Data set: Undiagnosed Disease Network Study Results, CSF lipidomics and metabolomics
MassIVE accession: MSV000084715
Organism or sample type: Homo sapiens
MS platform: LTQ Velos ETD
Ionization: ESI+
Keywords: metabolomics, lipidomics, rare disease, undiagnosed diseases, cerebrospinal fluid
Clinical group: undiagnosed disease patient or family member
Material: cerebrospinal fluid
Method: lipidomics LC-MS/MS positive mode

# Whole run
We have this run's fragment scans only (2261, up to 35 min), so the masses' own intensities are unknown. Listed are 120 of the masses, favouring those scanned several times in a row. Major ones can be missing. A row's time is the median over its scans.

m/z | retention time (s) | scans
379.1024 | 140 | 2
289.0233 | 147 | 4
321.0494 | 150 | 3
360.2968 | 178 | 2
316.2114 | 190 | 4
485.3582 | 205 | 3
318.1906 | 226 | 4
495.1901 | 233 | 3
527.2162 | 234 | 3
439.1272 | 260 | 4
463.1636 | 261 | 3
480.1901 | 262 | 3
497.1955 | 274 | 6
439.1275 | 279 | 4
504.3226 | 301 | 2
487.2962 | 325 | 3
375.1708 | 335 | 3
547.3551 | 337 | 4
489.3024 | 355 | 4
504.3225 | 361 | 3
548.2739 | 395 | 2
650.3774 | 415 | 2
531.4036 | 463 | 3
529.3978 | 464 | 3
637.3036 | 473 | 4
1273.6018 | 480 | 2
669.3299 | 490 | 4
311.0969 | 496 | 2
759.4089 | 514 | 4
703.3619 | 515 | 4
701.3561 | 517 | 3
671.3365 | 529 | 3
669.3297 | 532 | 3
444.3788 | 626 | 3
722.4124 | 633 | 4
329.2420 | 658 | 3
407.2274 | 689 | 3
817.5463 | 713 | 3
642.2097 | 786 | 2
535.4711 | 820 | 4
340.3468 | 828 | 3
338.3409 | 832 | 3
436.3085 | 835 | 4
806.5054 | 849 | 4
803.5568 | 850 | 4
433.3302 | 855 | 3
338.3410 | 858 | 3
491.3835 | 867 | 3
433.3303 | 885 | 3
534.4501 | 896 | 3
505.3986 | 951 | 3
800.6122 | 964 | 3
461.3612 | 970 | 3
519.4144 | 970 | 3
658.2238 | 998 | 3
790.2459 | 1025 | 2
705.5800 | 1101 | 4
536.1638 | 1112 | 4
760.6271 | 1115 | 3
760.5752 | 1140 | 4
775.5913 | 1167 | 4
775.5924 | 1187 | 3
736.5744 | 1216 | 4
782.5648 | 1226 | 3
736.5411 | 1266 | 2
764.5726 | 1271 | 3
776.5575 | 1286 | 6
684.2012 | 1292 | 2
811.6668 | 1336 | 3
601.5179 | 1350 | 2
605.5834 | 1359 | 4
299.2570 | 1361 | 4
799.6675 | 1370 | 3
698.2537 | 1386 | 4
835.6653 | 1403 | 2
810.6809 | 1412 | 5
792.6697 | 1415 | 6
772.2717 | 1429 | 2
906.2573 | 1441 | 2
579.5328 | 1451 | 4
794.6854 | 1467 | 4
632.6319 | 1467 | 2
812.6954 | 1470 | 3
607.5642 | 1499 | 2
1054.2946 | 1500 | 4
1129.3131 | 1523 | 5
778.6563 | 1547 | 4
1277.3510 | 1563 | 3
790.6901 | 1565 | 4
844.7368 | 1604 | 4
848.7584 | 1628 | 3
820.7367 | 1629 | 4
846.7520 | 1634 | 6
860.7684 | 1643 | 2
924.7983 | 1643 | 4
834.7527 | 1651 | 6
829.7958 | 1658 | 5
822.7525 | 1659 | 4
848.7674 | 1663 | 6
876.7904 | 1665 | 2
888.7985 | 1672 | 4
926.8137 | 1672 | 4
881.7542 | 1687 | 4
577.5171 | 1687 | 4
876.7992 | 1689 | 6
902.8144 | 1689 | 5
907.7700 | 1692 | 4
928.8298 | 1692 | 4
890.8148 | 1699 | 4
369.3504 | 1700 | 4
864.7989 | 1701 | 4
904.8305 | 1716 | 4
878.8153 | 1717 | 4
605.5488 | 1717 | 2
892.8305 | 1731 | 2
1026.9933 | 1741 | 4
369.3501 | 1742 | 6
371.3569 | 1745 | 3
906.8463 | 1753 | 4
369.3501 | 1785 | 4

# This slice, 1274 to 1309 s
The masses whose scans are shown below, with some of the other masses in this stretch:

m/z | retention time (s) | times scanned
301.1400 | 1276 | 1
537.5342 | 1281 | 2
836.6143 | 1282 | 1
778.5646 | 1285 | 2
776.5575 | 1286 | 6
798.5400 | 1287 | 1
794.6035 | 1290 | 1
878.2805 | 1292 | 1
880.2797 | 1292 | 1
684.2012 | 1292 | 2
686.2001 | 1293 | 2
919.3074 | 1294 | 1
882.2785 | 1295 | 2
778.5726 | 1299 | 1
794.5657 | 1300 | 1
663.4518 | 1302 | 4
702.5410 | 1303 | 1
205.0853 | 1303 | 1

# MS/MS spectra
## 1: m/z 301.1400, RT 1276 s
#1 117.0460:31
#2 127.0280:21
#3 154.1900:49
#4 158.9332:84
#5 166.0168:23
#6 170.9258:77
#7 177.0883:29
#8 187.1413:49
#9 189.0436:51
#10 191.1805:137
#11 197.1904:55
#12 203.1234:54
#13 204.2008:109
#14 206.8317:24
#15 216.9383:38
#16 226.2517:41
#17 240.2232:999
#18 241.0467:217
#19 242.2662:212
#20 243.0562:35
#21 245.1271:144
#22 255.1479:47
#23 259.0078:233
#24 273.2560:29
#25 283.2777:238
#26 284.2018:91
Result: Composition C16H22NaO4+; not identified further. Another ion of the same compound would help confirm this.

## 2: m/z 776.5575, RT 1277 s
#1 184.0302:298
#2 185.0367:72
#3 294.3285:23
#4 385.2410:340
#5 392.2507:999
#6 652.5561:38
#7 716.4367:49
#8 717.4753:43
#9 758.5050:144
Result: Best ion formula, uncertain: C45H79NO7P+. Estimated probability 0.84. Class: Glycerophospholipids. A better scan would help confirm this.
Peaks:
- 385.2410 C27H31NO+•
- 185.0367 C8H10O3P+

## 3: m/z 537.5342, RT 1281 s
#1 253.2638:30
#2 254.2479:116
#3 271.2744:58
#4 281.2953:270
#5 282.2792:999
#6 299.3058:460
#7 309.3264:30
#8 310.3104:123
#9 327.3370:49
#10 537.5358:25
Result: Tentatively N-[2-(hexadecanoylamino)ethyl]hexadecanamide, CCCCCCCCCCCCCCCC(=O)NCCNC(=O)CCCCCCCCCCCCCCC or a related isomer (C34H68N2O2, [M+H]+). Estimated probability 0.57. Class: Fatty Acyls.
Peaks:
- 537.5358 precursor
- 327.3370 C20H43N2O+
- 310.3104 C20H40NO+
- 299.3058 C18H39N2O+
- 282.2792 C18H36NO+
- 281.2953 C18H37N2+
- 271.2744 C16H35N2O+
- 254.2479 C16H32NO+

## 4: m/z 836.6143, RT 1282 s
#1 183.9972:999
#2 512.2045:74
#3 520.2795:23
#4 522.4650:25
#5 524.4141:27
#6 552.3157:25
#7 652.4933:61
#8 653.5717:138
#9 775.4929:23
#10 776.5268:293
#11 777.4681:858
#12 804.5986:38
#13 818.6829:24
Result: Best ion formula, uncertain: C48H87NO8P+. A better scan would help confirm this. Some main peaks are unassigned, so the spectrum may be mixed.

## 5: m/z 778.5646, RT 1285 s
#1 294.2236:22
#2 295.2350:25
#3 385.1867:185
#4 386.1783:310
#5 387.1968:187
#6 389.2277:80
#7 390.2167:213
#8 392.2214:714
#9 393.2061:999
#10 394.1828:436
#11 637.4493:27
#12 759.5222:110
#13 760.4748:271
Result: Best ion formula, uncertain: C45H79NO7P+. The selected precursor is its M+2 isotope peak. Estimated probability 0.54.

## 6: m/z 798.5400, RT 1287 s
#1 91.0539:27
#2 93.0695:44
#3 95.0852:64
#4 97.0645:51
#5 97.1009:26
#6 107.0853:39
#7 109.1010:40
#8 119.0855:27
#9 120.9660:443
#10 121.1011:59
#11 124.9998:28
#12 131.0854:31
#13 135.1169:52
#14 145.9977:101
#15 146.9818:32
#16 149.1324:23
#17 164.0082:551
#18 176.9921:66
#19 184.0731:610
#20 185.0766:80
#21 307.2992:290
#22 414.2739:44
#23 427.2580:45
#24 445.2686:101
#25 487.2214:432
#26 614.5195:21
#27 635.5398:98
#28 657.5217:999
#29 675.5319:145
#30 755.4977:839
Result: Composition C45H78NNaO7P+; not identified further. Estimated probability 0.92. Class: Glycerophospholipids.
Peaks:
- 755.4977 C43H73NaO7P+ (C2H5N lost)
- 635.5398 C43H71O3+ (C2H7NNaO4P lost)
- 487.2214 C25H37NaO6P+
- 445.2686 C21H43NaO6P+
- 427.2580 C21H41NaO5P+
- 414.2739 C20H42NNaO4P+
- 307.2992 C21H39O+
- 176.9921 C3H7NaO5P+
- 164.0082 C2H8NNaO4P+
- 145.9977 C2H6NNaO3P+
- 135.1169 C10H15+
- 121.1011 C9H13+
- 109.1010 C8H13+
- 97.0645 C6H9O+
- 95.0852 C7H11+
- 93.0695 C7H9+

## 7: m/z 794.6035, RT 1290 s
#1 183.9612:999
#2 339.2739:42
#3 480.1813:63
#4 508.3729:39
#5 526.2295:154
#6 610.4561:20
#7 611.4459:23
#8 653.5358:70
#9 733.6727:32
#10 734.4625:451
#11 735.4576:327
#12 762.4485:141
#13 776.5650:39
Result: Best ion formula, uncertain: C46H85NO7P+. Some main peaks are unassigned, so the spectrum may be mixed.

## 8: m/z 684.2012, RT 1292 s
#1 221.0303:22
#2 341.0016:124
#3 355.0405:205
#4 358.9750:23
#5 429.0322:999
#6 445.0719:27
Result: Likely siloxane background ion. A better scan would help confirm this. Estimated probability 0.93.

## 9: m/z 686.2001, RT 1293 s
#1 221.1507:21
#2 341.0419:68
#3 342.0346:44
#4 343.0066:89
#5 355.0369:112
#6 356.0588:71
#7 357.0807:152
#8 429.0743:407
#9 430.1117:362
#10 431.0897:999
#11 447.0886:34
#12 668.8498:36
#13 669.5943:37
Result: Likely siloxane background ion. A better scan would help confirm this. Estimated probability 0.93.

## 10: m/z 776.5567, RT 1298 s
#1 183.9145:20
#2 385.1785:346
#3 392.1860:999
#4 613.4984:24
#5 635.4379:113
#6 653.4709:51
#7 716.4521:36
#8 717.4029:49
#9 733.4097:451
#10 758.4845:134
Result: Likely the lipid PE 40:5 (C45H80NO8P, [M+H-H2O]+). Estimated probability 0.73.
Peaks:
- 392.1860 C24H26NO4+

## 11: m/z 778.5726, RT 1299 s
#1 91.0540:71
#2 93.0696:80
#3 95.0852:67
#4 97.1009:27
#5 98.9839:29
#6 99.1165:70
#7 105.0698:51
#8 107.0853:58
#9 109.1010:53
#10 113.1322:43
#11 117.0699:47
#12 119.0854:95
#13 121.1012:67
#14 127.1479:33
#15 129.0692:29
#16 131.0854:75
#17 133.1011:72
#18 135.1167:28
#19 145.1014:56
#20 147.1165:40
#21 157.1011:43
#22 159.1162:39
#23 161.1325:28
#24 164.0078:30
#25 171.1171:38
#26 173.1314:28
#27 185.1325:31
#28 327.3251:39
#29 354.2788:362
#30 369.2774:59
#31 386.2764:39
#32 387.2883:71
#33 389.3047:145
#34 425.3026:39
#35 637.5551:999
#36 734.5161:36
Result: Likely formula C45H80NO7P ([M+H]+, ion C45H81NO7P+). Estimated probability 0.99. Class: Glycerophospholipids.
Peaks:
- 637.5551 C43H73O3+ (C2H8NO4P lost)
- 389.3047 C25H41O3+
- 387.2883 C25H39O3+
- 354.2788 C24H36NO+
- 157.1011 C12H13+
- 145.1014 C11H13+
- 133.1011 C10H13+
- 131.0854 C10H11+
- 121.1012 C9H13+
- 119.0854 C9H11+
- 117.0699 C9H9+
- 113.1322 C8H17+
- 109.1010 C8H13+
- 107.0853 C8H11+
- 105.0698 C8H9+
- 99.1165 C7H15+
- 95.0852 C7H11+
- 93.0696 C7H9+
- 91.0540 C7H7+

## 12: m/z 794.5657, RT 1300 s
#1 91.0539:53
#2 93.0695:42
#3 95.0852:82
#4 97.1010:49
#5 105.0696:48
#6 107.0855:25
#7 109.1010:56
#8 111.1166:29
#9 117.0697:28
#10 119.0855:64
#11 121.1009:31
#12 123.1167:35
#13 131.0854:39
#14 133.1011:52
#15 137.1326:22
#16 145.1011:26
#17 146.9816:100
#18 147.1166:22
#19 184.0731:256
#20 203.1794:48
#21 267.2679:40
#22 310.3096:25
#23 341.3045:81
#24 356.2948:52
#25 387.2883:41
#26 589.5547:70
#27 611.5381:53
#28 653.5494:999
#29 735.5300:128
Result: Composition C45H81NO8P+; not identified further. Estimated probability 1.00. Class: Glycerophospholipids.
Peaks:
- 735.5300 C43H76O7P+ (C2H5NO lost)
- 653.5494 C43H73O4+ (C2H8NO4P lost)
- 611.5381 C41H71O3+ (C4H10NO5P lost)
- 589.5547 C39H73O3+
- 387.2883 C25H39O3+
- 356.2948 C24H38NO+
- 341.3045 C21H41O3+
- 203.1794 C15H23+
- 184.0731 C5H15NO4P+
- 133.1011 C10H13+
- 119.0855 C9H11+
- 109.1010 C8H13+
- 105.0696 C8H9+
- 97.1010 C7H13+
- 95.0852 C7H11+
- 93.0695 C7H9+
- 91.0539 C7H7+

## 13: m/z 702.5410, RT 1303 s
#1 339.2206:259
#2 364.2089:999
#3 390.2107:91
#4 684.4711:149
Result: Best ion formula, uncertain: C39H77NO7P+. A better scan would help confirm this.

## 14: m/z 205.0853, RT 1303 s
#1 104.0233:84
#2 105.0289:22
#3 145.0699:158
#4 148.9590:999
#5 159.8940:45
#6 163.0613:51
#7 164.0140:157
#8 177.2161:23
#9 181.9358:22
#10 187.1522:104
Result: Composition C12H13O3+; not identified further. A better scan would help confirm this. Some main peaks are unassigned, so the spectrum may be mixed.

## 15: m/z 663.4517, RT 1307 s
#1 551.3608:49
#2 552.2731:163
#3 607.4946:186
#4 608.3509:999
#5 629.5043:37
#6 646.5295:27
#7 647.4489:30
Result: Composition C42H64O4P+; not identified further. A better scan would help confirm this. Some main peaks are unassigned, so the spectrum may be mixed.

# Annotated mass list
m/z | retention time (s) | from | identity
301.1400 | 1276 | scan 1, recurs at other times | probably C16H22NaO4+ (perhaps background, or a peak's tail)
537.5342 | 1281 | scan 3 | tentatively N-[2-(hexadecanoylamino)ethyl]hexadecanamide or an isomer, C34H68N2O2 [M+H]+, usually a lab contaminant
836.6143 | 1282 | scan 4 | tentatively C48H87NO8P+ (the spectrum may be mixed)
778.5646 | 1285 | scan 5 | perhaps an isotope peak of C45H79NO7P+
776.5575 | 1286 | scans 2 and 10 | likely PE 40:5, C45H80NO8P [M+H-H2O]+
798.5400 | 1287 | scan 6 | C45H78NNaO7P+
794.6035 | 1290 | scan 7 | tentatively C46H85NO7P+ (the spectrum may be mixed)
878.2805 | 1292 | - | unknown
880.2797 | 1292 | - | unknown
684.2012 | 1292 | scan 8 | probably a siloxane background ion
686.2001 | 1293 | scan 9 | probably a siloxane background ion
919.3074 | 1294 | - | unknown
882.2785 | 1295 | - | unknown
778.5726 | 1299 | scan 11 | probably C45H80NO7P [M+H]+
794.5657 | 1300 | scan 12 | C45H81NO8P+
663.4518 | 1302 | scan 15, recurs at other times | probably C42H64O4P+ (the spectrum may be mixed) (perhaps background, or a peak's tail)
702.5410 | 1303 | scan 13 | tentatively C39H77NO7P+
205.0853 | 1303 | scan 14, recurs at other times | probably C12H13O3+ (the spectrum may be mixed) (perhaps background, or a peak's tail)